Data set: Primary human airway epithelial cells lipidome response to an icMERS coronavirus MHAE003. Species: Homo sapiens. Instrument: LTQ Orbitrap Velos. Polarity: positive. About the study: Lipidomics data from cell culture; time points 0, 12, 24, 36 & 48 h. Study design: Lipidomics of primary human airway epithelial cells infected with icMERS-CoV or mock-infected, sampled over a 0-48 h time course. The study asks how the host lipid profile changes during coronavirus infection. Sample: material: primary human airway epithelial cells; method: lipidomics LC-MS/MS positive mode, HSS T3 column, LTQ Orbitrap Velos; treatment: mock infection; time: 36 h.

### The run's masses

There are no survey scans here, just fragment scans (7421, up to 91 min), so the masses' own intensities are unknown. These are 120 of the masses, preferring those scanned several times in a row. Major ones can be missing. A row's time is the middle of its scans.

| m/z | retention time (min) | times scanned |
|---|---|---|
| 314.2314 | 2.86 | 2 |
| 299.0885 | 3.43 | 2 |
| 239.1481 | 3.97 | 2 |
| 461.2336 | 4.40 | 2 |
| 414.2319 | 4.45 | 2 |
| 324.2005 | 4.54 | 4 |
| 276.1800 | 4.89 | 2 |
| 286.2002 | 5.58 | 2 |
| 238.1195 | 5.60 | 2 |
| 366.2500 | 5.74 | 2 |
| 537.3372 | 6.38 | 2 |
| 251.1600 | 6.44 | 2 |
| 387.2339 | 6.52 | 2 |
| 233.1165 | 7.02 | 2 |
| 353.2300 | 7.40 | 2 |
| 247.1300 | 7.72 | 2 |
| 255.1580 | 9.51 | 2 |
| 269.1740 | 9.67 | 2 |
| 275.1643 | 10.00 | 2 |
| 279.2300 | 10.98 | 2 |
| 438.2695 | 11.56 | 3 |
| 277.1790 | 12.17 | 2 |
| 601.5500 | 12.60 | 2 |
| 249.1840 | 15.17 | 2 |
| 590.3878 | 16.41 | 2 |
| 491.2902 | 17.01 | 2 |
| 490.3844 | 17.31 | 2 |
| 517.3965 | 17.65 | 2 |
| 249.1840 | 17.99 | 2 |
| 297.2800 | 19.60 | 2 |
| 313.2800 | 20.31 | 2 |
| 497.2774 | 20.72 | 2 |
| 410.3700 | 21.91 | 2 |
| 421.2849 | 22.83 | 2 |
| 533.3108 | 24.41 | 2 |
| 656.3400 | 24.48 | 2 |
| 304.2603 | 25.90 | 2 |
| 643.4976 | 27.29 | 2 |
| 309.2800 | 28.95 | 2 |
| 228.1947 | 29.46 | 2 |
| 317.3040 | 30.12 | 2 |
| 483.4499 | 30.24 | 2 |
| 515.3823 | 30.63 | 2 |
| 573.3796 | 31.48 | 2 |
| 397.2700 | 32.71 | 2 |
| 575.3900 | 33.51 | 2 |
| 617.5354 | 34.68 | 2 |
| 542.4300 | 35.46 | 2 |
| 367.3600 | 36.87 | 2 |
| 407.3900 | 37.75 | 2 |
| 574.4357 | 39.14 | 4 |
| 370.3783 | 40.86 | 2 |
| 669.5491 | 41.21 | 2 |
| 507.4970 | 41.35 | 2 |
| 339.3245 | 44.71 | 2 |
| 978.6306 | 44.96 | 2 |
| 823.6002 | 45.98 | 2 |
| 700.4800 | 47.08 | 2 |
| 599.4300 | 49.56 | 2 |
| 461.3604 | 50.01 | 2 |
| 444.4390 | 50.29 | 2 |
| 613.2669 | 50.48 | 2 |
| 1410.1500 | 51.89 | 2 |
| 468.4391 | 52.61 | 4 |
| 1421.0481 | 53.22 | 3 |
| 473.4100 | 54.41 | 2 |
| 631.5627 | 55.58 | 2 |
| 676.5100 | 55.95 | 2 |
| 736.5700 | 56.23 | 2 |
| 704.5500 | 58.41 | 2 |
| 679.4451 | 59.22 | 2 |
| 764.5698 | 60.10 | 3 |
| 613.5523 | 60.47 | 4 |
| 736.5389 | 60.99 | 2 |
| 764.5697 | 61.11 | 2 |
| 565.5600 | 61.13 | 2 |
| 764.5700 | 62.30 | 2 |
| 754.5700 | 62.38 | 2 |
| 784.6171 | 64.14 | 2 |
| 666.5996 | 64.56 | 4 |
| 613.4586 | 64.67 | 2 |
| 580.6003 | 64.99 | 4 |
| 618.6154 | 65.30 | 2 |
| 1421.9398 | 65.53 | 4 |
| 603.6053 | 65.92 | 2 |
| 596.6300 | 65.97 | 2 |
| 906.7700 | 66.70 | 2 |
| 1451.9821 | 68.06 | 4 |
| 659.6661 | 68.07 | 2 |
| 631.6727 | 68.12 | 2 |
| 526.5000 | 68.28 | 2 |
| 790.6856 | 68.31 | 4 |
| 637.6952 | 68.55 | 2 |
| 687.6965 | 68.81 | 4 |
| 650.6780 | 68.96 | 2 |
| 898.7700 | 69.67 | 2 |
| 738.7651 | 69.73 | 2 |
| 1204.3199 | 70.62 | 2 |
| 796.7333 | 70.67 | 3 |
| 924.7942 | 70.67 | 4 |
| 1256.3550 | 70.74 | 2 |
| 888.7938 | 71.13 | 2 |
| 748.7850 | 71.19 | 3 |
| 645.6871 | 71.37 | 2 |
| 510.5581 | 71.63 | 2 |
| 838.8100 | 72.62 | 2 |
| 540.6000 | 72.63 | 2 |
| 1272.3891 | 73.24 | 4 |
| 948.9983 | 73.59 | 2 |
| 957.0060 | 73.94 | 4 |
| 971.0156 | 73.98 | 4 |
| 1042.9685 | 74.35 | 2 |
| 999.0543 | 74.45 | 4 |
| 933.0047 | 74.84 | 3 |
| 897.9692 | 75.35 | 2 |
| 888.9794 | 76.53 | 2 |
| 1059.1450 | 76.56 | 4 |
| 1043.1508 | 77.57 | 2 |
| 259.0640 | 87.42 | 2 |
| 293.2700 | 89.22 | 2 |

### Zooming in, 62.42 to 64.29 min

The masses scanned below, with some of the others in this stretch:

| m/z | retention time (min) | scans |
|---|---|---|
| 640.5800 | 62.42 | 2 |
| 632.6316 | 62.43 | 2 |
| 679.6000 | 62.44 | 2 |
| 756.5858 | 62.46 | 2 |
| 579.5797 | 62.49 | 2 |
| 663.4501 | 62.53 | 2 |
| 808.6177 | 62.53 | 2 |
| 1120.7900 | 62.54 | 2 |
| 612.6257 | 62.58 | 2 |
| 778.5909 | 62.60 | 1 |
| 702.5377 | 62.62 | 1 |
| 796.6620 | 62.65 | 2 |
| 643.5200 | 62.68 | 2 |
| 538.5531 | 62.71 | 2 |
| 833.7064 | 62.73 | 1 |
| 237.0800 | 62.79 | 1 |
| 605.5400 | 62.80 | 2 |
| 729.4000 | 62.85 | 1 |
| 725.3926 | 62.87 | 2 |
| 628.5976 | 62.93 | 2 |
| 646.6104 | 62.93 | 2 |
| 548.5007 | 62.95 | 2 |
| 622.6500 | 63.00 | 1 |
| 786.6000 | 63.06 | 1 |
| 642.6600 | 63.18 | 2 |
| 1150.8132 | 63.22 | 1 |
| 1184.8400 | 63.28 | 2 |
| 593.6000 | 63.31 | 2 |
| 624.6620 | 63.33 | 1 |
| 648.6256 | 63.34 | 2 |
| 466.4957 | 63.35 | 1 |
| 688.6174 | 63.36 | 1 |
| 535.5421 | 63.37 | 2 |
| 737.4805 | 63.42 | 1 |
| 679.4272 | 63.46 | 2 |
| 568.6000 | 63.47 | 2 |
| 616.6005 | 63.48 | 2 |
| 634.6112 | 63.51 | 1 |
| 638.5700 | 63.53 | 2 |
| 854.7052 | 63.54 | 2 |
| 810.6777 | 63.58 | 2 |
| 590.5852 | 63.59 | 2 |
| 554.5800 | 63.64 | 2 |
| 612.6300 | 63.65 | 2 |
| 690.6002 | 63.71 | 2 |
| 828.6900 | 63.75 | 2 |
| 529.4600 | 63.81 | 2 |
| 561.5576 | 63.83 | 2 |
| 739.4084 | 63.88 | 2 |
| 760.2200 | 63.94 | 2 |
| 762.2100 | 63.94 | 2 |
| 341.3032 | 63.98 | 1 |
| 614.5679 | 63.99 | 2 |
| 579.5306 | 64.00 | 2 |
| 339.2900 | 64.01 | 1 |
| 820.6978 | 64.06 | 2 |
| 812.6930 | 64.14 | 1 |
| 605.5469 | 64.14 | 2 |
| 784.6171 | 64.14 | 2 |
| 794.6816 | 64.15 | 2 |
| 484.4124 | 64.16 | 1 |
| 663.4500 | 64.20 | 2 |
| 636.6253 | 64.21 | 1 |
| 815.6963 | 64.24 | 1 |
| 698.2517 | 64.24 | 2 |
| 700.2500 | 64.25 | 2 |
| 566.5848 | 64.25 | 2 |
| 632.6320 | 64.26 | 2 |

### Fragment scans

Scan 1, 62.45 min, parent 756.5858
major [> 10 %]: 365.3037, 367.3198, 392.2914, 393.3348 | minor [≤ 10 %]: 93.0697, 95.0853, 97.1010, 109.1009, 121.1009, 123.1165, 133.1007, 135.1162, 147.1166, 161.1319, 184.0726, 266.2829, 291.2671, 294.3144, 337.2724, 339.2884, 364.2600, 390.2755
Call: Fragment formulas: 393.3348 C25H45O3+, 367.3198 C23H43O3+, 365.3037 C23H41O3+. Ion formula C43H83NO7P+; adduct and structure open.

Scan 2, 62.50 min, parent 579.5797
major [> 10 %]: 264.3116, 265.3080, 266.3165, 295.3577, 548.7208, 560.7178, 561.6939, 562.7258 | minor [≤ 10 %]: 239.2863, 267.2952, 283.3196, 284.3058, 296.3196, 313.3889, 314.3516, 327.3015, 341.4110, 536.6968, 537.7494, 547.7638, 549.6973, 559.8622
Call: Ion formula C37H75N2O2+; adduct and structure open. A better scan would help confirm this.

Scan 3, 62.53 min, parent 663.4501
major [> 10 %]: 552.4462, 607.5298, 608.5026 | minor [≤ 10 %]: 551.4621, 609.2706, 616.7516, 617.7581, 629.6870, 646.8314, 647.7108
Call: Ion formula C42H64O4P+; adduct and structure open. A better scan would help confirm this. Much of the strong signal is not assigned to this ion.

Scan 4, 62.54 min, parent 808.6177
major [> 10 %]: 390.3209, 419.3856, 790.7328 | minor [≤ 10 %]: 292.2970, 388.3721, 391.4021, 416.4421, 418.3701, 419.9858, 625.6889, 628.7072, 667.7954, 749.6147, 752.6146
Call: Tentative composition C47H87NO7P+. A better scan would help confirm this.

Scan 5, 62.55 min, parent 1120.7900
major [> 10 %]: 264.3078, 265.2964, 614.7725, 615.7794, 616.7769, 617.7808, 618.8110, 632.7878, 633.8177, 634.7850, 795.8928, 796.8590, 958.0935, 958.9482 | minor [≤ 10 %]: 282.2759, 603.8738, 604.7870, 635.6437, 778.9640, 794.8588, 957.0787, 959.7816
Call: Tentative composition C60H112NO17+. The selected precursor is its M+2 isotope peak.

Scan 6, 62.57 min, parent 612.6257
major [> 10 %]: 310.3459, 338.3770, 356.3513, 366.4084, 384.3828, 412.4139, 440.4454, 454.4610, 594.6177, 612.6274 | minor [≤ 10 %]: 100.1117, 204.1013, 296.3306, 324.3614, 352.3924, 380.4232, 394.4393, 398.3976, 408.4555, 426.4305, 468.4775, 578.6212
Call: Fragments: 412.4139 C26H54NO2+, 384.3828 C24H50NO2+, 366.4084 C25H52N+, 356.3513 C22H46NO2+. Tentative composition C39H82NO3+.

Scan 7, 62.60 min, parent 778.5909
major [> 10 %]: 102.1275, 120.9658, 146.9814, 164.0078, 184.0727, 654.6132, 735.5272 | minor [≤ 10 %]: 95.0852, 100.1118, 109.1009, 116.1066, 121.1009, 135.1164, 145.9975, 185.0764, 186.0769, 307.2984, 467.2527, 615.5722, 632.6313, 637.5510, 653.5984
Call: Assigned product ions: 637.5510 C36H78O6P+, 184.0727 C5H15NO4P+. Tentative composition C42H85NO9P+.

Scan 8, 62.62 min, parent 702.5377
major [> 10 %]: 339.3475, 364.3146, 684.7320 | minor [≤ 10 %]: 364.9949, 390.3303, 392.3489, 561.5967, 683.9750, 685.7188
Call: Tentative composition C39H77NO7P+. A better scan would help confirm this.

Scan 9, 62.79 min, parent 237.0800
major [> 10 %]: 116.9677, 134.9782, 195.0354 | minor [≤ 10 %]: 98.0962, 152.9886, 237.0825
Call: Reads as inorganic or metal-containing ion.

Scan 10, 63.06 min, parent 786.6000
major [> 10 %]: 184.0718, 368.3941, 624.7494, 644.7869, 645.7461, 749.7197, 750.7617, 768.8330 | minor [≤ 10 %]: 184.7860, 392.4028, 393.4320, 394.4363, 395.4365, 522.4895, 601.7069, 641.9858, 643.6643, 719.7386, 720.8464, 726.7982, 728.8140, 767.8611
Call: Fragments are those of a phosphatidylcholine. Mass fits PC 36:2, C44H84NO8P, as [M+H]+.

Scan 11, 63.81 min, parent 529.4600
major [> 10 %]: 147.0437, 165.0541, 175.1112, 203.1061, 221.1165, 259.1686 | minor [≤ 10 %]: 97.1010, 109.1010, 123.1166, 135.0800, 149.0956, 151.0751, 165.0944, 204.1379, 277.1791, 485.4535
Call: Fragment formulas: 259.1686 C17H23O2+, 221.1165 C13H17O3+, 165.0541 C9H9O3+. Tentatively CCCCCCCCCCCCCCCCCCOC(=O)C=Cc1cc(C(C)(C)C)c(O)c(C(C)(C)C)c1 or a related isomer (C35H60O3, [M+H]+).

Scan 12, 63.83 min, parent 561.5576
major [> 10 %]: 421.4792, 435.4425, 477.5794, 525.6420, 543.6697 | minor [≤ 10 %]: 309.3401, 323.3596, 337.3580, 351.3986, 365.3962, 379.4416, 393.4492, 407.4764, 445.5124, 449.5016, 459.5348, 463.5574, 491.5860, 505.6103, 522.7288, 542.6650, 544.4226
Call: Tentative composition C38H73O2+. A better scan would help confirm this. Much of the strong signal is not assigned to this ion.

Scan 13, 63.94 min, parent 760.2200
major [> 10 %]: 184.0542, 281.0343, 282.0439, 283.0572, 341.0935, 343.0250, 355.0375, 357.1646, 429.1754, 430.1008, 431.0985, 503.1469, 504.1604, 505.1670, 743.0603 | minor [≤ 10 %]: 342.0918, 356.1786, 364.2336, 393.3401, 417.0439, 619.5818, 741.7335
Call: Reads as siloxane background ion. A better scan would help confirm this.

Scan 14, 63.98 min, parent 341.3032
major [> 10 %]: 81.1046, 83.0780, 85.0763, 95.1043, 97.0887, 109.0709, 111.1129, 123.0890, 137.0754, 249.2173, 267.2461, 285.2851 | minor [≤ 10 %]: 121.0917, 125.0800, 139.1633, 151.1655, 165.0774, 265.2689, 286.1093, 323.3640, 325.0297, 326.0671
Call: Tentative composition C21H41O3+. A better scan would help confirm this. Much of the strong signal is not assigned to this ion.

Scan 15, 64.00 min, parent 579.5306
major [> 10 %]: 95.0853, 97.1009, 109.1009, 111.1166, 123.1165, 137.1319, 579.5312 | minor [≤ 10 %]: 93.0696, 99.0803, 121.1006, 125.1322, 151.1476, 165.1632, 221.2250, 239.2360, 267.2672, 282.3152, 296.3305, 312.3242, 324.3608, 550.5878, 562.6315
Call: Fragments: 137.1319 C10H17+, 123.1165 C9H15+, 111.1166 C8H15+, 109.1009 C8H13+, 97.1009 C7H13+, 95.0853 C7H11+. Tentative composition C37H71O4+.

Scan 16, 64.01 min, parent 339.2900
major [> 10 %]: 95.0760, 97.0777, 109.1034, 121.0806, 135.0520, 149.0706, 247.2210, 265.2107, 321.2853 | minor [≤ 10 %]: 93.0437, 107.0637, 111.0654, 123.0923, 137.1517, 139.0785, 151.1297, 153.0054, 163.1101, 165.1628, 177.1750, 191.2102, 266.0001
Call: Low-mass fragments fit 165.1628 C12H21+, 123.0923 C7H11N2+, 111.0654 C4H7N4+.

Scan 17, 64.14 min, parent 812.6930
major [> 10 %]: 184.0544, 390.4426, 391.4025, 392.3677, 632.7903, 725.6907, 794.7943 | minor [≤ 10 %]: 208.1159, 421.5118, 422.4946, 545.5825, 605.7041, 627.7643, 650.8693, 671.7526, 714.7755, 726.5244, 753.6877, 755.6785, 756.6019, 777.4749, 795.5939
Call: Tentative composition C48H94NO8+. Another ion of the same compound would help confirm this. Much of the strong signal is not assigned to this ion.

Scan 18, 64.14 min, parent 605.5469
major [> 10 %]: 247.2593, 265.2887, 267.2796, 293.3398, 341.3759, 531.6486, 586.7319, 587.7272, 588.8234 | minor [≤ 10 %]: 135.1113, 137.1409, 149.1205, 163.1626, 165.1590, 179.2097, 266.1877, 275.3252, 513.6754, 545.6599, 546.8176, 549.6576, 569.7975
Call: Fragments: 341.3759 C23H49O+, 265.2887 C19H37+. Tentative composition C39H73O4+.

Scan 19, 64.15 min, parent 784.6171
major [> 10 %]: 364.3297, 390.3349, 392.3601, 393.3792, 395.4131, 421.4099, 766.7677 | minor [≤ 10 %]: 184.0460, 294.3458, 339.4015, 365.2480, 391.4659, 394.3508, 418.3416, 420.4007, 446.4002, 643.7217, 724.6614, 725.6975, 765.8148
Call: Ion formula C45H87NO7P+; adduct and structure open. A better scan would help confirm this.

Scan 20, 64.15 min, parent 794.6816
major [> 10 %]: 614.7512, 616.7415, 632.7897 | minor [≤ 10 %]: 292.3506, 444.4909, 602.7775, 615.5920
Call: Ion formula C48H92NO7+; adduct and structure open. A better scan would help confirm this. Much of the strong signal is not assigned to this ion.

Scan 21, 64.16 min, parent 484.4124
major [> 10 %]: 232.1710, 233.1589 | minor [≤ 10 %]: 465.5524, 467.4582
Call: Tentative composition C32H54NO2+. A better scan would help confirm this.

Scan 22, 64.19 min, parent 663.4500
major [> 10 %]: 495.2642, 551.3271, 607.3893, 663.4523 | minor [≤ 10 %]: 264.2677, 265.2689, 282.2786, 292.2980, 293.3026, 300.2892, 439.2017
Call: Assigned product ions: 607.3893 C38H56O4P+, 551.3271 C34H48O4P+, 495.2642 C30H40O4P+, 439.2017 C26H32O4P+. Likely Tris(2,4-di-tert-butylphenyl)phosphate, CC(C)(C)c1ccc(OP(=O)(Oc2ccc(C(C)(C)C)cc2C(C)(C)C)Oc2ccc(C(C)(C)C)cc2C(C)(C)C)c(C(C)(C)C)c1 (C42H63O4P, [M+H]+). Class: Organic phosphoric acids and derivatives.
Structure candidates for C42H63O4P [M+H]+, most likely first: Tris(2,4-di-tert-butylphenyl)phosphate, CC(C)(C)c1ccc(OP(=O)(Oc2ccc(C(C)(C)C)cc2C(C)(C)C)Oc2ccc(C(C)(C)C)cc2C(C)(C)C)c(C(C)(C)C)c1, p=79%; tris(3,5-ditert-butylphenyl) phosphate, CC(C)(C)c1cc(OP(=O)(Oc2cc(C(C)(C)C)cc(C(C)(C)C)c2)Oc2cc(C(C)(C)C)cc(C(C)(C)C)c2)cc(C(C)(C)C)c1, p=4%; not listed, p=17%

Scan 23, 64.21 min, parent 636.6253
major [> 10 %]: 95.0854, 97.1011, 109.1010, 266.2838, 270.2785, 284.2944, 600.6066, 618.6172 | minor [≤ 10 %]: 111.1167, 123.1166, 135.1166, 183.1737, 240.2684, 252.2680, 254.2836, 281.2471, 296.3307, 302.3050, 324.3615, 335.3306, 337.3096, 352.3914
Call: Assigned product ions: 618.6172 C41H80NO2+, 284.2944 C18H38NO+, 266.2838 C18H36N+, 95.0854 C7H11+. A weak lead: Cer 41:1;O2, C41H81NO3, [M+H]+.

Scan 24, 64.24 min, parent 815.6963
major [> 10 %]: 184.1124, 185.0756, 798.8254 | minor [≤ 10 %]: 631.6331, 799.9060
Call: Probably SM 42:1;O2, C47H96N2O6P, as [M]+.

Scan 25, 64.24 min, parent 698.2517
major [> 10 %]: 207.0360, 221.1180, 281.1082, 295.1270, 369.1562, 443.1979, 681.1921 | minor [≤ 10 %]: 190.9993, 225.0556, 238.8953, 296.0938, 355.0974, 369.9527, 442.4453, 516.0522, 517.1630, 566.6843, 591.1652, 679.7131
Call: Reads as siloxane background ion. A better scan would help confirm this.

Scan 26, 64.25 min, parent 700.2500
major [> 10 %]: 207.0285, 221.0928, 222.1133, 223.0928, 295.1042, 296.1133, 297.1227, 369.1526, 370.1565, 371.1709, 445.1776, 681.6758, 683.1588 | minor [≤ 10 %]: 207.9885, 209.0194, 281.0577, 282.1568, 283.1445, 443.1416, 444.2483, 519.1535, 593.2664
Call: Reads as siloxane background ion. A better scan would help confirm this.

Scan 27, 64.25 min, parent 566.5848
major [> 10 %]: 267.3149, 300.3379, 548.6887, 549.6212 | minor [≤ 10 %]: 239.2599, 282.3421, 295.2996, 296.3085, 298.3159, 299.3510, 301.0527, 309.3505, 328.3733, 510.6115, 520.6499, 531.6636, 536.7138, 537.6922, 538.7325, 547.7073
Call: Ion formula C37H76NO2+; adduct and structure open. A better scan would help confirm this. Much of the strong signal is not assigned to this ion.

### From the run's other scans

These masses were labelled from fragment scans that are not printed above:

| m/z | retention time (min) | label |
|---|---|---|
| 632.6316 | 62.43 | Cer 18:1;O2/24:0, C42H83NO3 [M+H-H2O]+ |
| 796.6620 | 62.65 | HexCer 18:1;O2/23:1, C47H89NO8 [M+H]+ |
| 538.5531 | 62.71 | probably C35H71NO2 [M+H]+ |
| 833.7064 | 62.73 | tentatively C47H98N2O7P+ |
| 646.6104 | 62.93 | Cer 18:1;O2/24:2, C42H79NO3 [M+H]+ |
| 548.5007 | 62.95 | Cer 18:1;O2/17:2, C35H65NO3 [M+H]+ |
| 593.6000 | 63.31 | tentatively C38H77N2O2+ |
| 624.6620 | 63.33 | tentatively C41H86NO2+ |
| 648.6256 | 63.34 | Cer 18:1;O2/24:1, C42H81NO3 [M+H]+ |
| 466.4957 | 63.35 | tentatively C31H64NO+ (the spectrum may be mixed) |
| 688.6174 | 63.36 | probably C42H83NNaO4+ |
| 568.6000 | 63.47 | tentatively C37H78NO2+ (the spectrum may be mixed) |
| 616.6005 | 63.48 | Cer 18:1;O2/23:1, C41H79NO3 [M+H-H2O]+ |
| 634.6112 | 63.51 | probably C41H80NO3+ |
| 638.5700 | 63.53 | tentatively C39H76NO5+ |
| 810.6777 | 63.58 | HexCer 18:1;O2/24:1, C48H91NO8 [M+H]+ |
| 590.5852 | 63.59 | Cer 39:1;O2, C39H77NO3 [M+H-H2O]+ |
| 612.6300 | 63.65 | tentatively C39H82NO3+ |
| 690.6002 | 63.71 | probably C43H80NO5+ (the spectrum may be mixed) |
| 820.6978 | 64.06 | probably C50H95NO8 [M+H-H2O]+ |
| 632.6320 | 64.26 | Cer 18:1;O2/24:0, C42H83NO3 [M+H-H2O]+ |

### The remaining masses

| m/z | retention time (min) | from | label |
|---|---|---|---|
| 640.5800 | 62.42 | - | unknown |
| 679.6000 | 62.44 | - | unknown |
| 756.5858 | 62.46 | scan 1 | C43H83NO7P+ |
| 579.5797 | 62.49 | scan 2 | probably C37H75N2O2+ |
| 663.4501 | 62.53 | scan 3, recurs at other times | probably C42H64O4P+ (the spectrum may be mixed) (perhaps background, or a peak's tail) |
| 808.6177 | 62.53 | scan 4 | tentatively C47H87NO7P+ |
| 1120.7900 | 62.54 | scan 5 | perhaps an isotope peak of C60H112NO17+ |
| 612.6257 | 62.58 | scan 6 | tentatively C39H82NO3+ |
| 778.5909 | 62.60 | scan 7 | tentatively C42H85NO9P+ |
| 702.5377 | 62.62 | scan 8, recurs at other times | tentatively C39H77NO7P+ (perhaps background, or a peak's tail) |
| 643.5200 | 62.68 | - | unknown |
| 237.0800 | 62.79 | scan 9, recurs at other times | probably an inorganic or metal-containing ion (perhaps background, or a peak's tail) |
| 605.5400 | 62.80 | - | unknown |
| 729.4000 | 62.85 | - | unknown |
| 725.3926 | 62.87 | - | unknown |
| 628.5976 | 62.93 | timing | probably [M+H-H2O]+ of the molecule that gives 646.6104 (Cer 18:1;O2/24:2) |
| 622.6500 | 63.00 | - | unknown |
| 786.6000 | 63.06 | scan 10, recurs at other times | PC 36:2, C44H84NO8P [M+H]+ (perhaps background, or a peak's tail) |
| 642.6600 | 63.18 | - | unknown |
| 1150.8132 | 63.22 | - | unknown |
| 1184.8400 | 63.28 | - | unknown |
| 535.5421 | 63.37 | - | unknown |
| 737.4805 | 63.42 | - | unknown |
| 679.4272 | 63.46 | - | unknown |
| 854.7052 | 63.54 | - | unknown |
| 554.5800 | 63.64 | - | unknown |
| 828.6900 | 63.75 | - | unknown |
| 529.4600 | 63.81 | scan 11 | tentatively CCCCCCCCCCCCCCCCCCOC(=O)C=Cc1cc(C(C)(C)C)c(O)c(C(C)(C)C)c1 or an isomer, C35H60O3 [M+H]+, usually a lab contaminant |
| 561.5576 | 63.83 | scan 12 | tentatively C38H73O2+ (the spectrum may be mixed) |
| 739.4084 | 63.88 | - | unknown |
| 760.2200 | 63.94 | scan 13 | probably a siloxane background ion |
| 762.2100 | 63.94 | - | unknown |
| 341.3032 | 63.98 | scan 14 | tentatively C21H41O3+ (the spectrum may be mixed) |
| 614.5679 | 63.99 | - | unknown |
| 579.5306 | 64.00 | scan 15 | tentatively C37H71O4+ |
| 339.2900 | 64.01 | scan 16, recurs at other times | unknown (perhaps background, or a peak's tail) |
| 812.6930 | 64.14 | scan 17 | tentatively C48H94NO8+ (the spectrum may be mixed) |
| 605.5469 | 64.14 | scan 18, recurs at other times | tentatively C39H73O4+ (perhaps background, or a peak's tail) |
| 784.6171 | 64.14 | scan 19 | probably C45H87NO7P+ |
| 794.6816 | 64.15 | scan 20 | probably C48H92NO7+ (the spectrum may be mixed) |
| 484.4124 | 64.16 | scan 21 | tentatively C32H54NO2+ |
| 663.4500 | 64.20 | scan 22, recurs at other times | likely Tris(2,4-di-tert-butylphenyl)phosphate, C42H63O4P [M+H]+, usually a lab contaminant (perhaps background, or a peak's tail) |
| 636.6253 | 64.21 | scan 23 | tentatively Cer 41:1;O2, C41H81NO3 [M+H]+ |
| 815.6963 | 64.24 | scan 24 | likely SM 42:1;O2, C47H96N2O6P [M]+ |
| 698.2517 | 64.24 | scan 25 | probably a siloxane background ion |
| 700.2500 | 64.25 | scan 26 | probably a siloxane background ion |
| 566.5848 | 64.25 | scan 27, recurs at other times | probably C37H76NO2+ (the spectrum may be mixed) (perhaps background, or a peak's tail) |

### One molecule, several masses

- At 62.93 min, 2 masses probably come from one molecule, Cer 18:1;O2/24:2 (C42H79NO3): 646.6104 [M+H]+ and 628.5976 [M+H-H2O]+.